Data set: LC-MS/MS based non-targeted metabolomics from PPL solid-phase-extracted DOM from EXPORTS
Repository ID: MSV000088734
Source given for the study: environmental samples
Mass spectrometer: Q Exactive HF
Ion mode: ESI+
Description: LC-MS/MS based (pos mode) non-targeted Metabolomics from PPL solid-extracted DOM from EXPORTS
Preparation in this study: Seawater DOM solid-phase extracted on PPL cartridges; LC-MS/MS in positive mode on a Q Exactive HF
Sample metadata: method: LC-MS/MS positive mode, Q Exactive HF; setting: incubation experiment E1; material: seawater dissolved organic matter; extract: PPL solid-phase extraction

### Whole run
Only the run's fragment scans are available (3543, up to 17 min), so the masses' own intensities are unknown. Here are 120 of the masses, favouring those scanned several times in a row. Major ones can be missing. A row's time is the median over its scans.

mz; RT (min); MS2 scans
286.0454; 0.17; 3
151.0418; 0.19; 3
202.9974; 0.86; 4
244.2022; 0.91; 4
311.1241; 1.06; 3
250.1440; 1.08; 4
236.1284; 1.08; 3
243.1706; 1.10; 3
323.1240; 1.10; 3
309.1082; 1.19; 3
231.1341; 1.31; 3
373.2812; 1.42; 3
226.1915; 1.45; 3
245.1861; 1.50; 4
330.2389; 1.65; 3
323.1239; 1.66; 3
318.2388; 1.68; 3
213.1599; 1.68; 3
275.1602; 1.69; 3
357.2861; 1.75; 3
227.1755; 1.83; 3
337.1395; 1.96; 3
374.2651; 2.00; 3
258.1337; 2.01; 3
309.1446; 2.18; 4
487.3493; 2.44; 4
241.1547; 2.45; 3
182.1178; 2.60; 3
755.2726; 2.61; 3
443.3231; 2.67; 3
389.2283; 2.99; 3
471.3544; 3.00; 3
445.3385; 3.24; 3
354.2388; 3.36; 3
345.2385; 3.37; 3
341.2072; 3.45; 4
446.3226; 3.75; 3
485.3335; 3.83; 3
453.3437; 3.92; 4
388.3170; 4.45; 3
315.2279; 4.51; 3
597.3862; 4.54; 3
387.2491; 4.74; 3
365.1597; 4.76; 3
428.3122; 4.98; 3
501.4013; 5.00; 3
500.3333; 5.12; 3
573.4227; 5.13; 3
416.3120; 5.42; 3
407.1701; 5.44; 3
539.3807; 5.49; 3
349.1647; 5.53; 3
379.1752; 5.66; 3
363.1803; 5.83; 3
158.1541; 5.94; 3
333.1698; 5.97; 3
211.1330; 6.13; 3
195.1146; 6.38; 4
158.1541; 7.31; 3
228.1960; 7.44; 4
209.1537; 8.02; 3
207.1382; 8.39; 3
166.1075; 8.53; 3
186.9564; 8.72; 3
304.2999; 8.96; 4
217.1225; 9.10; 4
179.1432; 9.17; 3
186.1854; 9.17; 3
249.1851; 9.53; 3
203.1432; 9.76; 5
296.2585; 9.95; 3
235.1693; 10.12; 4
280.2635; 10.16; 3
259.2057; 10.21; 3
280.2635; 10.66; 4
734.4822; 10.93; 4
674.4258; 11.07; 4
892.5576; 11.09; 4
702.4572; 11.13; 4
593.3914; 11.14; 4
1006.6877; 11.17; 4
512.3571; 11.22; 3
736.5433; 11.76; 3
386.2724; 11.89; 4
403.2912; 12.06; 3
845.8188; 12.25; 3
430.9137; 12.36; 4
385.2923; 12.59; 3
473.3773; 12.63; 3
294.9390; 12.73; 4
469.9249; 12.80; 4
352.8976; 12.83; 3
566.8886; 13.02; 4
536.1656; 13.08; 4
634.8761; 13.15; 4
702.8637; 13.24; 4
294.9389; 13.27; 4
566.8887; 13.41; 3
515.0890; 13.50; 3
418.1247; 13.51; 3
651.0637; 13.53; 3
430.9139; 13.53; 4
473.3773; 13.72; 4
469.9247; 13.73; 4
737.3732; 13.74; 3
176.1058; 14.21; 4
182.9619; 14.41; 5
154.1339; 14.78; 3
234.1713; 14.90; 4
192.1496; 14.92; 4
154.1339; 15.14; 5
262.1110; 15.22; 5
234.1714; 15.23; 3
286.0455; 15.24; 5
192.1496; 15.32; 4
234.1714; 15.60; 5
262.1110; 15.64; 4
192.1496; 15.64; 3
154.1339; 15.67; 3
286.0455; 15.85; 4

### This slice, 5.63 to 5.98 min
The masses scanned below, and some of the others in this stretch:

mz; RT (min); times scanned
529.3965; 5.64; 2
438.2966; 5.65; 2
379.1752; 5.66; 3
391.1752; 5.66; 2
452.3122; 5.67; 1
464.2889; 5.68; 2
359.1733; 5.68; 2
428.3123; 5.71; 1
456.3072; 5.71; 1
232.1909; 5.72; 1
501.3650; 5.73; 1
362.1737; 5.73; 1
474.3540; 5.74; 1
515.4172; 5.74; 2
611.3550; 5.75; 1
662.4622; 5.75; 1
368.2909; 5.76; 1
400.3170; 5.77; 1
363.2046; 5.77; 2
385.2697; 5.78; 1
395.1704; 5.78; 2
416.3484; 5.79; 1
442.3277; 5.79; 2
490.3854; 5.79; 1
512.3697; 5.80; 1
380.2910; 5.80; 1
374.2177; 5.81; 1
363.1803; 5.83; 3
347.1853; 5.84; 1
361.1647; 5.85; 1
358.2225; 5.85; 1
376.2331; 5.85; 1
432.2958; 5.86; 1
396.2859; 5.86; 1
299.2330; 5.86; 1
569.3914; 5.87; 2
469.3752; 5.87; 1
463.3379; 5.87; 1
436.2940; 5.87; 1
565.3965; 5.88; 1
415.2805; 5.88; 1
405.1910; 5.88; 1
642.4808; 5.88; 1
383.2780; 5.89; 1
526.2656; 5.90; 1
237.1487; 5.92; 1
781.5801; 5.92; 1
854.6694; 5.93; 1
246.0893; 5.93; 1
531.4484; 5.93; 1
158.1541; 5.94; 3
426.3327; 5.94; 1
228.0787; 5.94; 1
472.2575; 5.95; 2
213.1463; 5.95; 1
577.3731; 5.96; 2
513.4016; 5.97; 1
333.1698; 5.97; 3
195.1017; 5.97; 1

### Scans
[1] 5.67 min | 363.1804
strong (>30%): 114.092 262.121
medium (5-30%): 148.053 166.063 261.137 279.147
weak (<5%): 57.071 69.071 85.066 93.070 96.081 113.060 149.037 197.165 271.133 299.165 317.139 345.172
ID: Ion C20H27O6+, likely [M+H]+ of C20H26O6; structure open. Much of the strong signal is not assigned to this ion.

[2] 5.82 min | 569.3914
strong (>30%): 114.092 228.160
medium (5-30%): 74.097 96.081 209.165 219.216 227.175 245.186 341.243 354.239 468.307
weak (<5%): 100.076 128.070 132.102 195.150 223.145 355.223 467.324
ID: Small ions: 114.092 C6H12NO+, 96.081 C6H10N+, 74.097 C4H12N+. Formula: undetermined. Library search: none.

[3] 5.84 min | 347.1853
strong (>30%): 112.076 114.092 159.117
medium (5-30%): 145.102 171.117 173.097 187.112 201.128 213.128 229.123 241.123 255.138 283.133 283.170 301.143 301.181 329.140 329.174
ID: Ion formula C20H27O5+; adduct and structure open.
Annotated peaks:
  301.181 = C19H25O3+
  283.170 = C19H23O2+
  283.133 = C18H19O3+
  255.138 = C17H19O2+
  241.123 = C16H17O2+
  229.123 = C15H17O2+
  213.128 = C15H17O+
  201.128 = C14H17O+
  187.112 = C13H15O+
  173.097 = C12H13O+
  171.117 = C13H15+
  159.117 = C12H15+
  145.102 = C11H13+

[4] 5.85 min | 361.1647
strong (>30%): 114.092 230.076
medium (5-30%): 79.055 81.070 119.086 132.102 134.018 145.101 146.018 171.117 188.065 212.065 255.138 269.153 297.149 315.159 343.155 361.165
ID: Ion formula C20H25O6+; adduct and structure open. Much of the strong signal is not assigned to this ion.

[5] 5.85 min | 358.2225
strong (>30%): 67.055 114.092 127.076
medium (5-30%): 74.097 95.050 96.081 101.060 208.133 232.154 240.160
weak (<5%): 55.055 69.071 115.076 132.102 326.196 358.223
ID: Ion formula C18H32NO6+; adduct and structure open.
Annotated peaks:
  358.223 = C18H32NO6+ precursor
  240.160 = C13H22NO3+
  232.154 = C11H22NO4+
  208.133 = C12H18NO2+
  132.102 = C6H14NO2+
  127.076 = C7H11O2+
  114.092 = C6H12NO+
  101.060 = C5H9O2+
  96.081 = C6H10N+
  95.050 = C6H7O+
  74.097 = C4H12N+
  67.055 = C5H7+

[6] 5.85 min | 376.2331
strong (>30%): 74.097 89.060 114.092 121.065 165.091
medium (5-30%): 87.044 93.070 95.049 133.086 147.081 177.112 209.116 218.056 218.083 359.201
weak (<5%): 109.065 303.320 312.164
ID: Ion formula C18H34NO7+; adduct and structure open. Likely class: Phenol ethers.
Annotated peaks:
  165.091 = C10H13O2+
  147.081 = C10H11O+
  133.086 = C6H13O3+
  121.065 = C8H9O+
  109.065 = C7H9O+
  95.049 = C6H7O+
  93.070 = C7H9+
  89.060 = C4H9O2+
  87.044 = C4H7O2+

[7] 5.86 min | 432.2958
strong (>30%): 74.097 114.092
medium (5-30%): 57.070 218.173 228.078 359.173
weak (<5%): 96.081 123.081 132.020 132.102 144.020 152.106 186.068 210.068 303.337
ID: Tentative formulas, best first: C22H42NO7+ 0.69. Assuming C22H42NO7+: assigned ions: 114.092 C6H12NO+, 74.097 C4H12N+, 57.070 C4H9+. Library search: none.

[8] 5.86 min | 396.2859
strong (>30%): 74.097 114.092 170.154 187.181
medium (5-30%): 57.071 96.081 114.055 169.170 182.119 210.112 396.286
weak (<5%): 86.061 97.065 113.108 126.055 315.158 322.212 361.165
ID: Ion formula probably C21H38N3O4+.
Annotated peaks:
  396.286 = C21H38N3O4+ precursor
  210.112 = C11H16NO3+
  187.181 = C10H23N2O+
  182.119 = C10H16NO2+
  170.154 = C10H20NO+
  169.170 = C10H21N2+
  114.092 = C6H12NO+
  114.055 = C5H8NO2+
  96.081 = C6H10N+
  74.097 = C4H12N+
  57.071 = C4H9+

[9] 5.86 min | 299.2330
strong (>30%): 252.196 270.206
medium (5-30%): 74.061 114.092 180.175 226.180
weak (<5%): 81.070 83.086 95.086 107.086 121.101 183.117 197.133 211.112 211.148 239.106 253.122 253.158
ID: Ion formula probably C16H31N2O3+. This scan alone may not settle the call.
Annotated peaks:
  270.206 = C15H28NO3+
  252.196 = C15H26NO2+
  226.180 = C13H24NO2+
  180.175 = C12H22N+
  114.092 = C6H12NO+
  74.061 = C3H8NO+

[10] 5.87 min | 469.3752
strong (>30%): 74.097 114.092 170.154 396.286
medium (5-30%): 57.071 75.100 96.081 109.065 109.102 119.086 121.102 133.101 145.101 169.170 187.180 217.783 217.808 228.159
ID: Small ions: 170.154 C10H20NO+, 169.170 C10H21N2+, 145.101 C11H13+, 133.101 C10H13+, 121.102 C9H13+, 119.086 C9H11+, 114.092 C6H12NO+, 109.102 C8H13+, 109.065 C7H9O+, 96.081 C6H10N+, 74.097 C4H12N+. Formula: undetermined. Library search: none.

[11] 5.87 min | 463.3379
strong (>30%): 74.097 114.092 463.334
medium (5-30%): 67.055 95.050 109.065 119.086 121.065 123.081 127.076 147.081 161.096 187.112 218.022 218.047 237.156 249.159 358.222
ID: Small ions: 161.096 C11H13O+, 147.081 C10H11O+, 127.076 C7H11O2+, 123.081 C8H11O+, 121.065 C8H9O+, 119.086 C9H11+, 114.092 C6H12NO+, 109.065 C7H9O+, 95.050 C6H7O+, 74.097 C4H12N+, 67.055 C5H7+. Tentative formulas, best first: C23H47N2O7+ 0.31. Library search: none.

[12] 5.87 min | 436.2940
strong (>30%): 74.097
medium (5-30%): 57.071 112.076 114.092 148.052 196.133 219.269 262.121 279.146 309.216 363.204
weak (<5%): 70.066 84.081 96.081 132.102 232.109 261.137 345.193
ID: Small ions: 114.092 C6H12NO+, 112.076 C6H10NO+, 74.097 C4H12N+. Formula: undetermined. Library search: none.

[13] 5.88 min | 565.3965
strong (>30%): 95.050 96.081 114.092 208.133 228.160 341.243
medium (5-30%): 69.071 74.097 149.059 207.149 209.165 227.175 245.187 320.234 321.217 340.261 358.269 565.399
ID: Ion formula probably C30H53N4O6+. This scan alone may not settle the call.
Annotated peaks:
  565.399 = C30H53N4O6+ precursor
  340.261 = C18H34N3O3+
  320.234 = C18H30N3O2+
  245.187 = C12H25N2O3+
  228.160 = C12H22NO3+
  227.175 = C12H23N2O2+
  209.165 = C12H21N2O+
  208.133 = C12H18NO2+
  207.149 = C12H19N2O+
  149.059 = C9H9O2+
  114.092 = C6H12NO+
  96.081 = C6H10N+
  95.050 = C6H7O+
  74.097 = C4H12N+
  69.071 = C5H9+

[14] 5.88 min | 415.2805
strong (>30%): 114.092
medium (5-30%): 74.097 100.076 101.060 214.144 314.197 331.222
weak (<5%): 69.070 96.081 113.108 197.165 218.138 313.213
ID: Ion formula probably C21H39N2O6+.
Annotated peaks:
  314.197 = C16H28NO5+
  214.144 = C11H20NO3+
  114.092 = C6H12NO+
  101.060 = C5H9O2+
  100.076 = C5H10NO+
  74.097 = C4H12N+

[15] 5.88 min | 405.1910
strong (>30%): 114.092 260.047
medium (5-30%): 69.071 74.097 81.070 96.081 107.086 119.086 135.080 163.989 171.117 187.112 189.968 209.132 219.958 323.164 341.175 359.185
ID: Ion formula probably C22H29O7+. This scan alone may not settle the call. Much of the strong signal is not assigned to this ion.

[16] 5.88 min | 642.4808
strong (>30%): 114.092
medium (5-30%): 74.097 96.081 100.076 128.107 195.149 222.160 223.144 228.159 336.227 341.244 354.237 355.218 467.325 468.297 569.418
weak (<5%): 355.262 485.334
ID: Small ions: 128.107 C7H14NO+, 114.092 C6H12NO+, 100.076 C5H10NO+, 96.081 C6H10N+, 74.097 C4H12N+. Formula: undetermined. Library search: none.

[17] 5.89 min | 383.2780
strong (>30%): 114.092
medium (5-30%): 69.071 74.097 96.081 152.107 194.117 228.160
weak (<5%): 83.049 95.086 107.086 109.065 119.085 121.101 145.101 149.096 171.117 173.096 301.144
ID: Small ions: 114.092 C6H12NO+, 96.081 C6H10N+, 74.097 C4H12N+, 69.071 C5H9+. Formula: undetermined. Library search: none.

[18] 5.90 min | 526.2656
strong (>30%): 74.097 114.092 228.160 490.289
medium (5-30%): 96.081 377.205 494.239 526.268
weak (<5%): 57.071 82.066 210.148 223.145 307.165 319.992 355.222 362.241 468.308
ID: Small ions: 114.092 C6H12NO+, 96.081 C6H10N+, 74.097 C4H12N+. Formula: undetermined. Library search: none.

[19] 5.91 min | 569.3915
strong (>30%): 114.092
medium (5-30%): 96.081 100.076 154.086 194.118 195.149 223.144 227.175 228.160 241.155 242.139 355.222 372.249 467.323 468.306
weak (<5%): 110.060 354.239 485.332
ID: Small ions: 154.086 C8H12NO2+, 114.092 C6H12NO+, 100.076 C5H10NO+, 96.081 C6H10N+. Formula: undetermined. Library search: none.

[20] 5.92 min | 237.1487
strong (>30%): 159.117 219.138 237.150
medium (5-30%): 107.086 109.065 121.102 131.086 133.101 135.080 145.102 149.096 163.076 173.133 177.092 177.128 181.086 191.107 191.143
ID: Ion C14H21O3+, likely [M+H]+ of C14H20O3; structure open.
Annotated peaks:
  237.150 = C14H21O3+ precursor
  219.138 = C14H19O2+
  191.107 = C12H15O2+
  181.086 = C10H13O3+
  177.128 = C12H17O+
  177.092 = C11H13O2+
  173.133 = C13H17+
  163.076 = C10H11O2+
  159.117 = C12H15+
  149.096 = C10H13O+
  145.102 = C11H13+
  135.080 = C9H11O+
  133.101 = C10H13+
  131.086 = C10H11+
  121.102 = C9H13+
  109.065 = C7H9O+
  107.086 = C8H11+

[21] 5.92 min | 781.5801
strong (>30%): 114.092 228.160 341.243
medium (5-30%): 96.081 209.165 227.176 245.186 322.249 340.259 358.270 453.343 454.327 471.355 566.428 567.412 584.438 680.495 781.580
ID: Small ions: 114.092 C6H12NO+, 96.081 C6H10N+. Formula: undetermined. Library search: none.

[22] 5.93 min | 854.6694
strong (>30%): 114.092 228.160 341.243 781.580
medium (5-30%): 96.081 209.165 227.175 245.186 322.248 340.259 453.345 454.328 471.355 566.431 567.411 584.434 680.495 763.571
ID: Small ions: 114.092 C6H12NO+, 96.081 C6H10N+. Formula: undetermined. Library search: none.

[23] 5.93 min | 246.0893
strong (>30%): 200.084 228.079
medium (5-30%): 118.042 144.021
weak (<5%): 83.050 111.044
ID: Ion formula probably C11H17ClNO3+. This ion alone may not settle the call.
Annotated peaks:
  228.079 = C11H15ClNO2+
  200.084 = C10H15ClNO+
  144.021 = C6H7ClNO+
  118.042 = C5H9ClN+
  111.044 = C6H7O2+

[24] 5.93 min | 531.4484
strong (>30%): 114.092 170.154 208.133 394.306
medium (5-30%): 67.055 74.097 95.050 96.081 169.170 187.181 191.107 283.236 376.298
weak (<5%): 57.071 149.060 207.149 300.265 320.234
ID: Small ions: 170.154 C10H20NO+, 169.170 C10H21N2+, 114.092 C6H12NO+, 96.081 C6H10N+, 95.050 C6H7O+, 74.097 C4H12N+. Formula: undetermined. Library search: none.

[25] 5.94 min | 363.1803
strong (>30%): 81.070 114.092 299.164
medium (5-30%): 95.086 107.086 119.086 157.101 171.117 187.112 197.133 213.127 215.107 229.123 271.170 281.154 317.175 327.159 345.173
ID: Ion C20H27O6+, likely [M+H]+ of C20H26O6; structure open.
Annotated peaks:
  327.159 = C20H23O4+
  317.175 = C19H25O4+
  281.154 = C19H21O2+
  271.170 = C18H23O2+
  229.123 = C15H17O2+
  215.107 = C14H15O2+
  213.127 = C15H17O+
  197.133 = C15H17+
  187.112 = C13H15O+
  171.117 = C13H15+
  157.101 = C12H13+
  119.086 = C9H11+
  107.086 = C8H11+
  95.086 = C7H11+
  81.070 = C6H9+

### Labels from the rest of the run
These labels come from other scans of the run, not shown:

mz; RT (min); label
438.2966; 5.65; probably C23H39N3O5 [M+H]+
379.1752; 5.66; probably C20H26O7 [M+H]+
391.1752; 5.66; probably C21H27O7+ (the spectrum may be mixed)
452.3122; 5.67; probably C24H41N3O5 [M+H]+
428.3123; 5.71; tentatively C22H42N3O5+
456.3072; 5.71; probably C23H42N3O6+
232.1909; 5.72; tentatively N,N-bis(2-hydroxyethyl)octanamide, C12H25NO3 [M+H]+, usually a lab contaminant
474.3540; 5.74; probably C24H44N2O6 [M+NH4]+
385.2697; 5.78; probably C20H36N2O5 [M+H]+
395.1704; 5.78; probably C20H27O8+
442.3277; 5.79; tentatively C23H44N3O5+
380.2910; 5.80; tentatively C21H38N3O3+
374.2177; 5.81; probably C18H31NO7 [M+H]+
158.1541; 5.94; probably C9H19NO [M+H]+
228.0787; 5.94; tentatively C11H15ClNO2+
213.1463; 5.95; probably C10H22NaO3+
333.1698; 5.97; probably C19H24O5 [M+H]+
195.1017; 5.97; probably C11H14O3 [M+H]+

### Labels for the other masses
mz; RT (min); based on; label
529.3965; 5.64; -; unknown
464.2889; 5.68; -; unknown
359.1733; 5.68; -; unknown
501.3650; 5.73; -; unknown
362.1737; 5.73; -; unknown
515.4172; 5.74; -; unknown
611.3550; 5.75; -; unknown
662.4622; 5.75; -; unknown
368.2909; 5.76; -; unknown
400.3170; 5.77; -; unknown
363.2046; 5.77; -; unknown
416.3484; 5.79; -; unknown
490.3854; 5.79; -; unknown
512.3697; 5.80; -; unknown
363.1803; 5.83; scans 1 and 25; probably C20H26O6 [M+H]+ (the spectrum may be mixed)
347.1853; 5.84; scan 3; C20H27O5+
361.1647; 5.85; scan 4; probably C20H25O6+ (the spectrum may be mixed)
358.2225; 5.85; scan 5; C18H32NO6+
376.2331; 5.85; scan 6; C18H34NO7+
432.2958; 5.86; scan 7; unknown
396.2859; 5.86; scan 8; tentatively C21H38N3O4+
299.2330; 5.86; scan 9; tentatively C16H31N2O3+
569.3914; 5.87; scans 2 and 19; unknown
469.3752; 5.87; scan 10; unknown
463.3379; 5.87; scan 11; unknown
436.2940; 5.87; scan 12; unknown
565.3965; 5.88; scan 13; tentatively C30H53N4O6+
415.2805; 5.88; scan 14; tentatively C21H39N2O6+
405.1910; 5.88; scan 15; tentatively C22H29O7+ (the spectrum may be mixed)
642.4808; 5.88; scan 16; unknown
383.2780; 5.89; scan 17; unknown
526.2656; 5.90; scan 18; unknown
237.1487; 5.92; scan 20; probably C14H20O3 [M+H]+
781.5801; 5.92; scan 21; unknown
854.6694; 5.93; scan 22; unknown
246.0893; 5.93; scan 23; tentatively C11H17ClNO3+
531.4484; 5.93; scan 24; unknown
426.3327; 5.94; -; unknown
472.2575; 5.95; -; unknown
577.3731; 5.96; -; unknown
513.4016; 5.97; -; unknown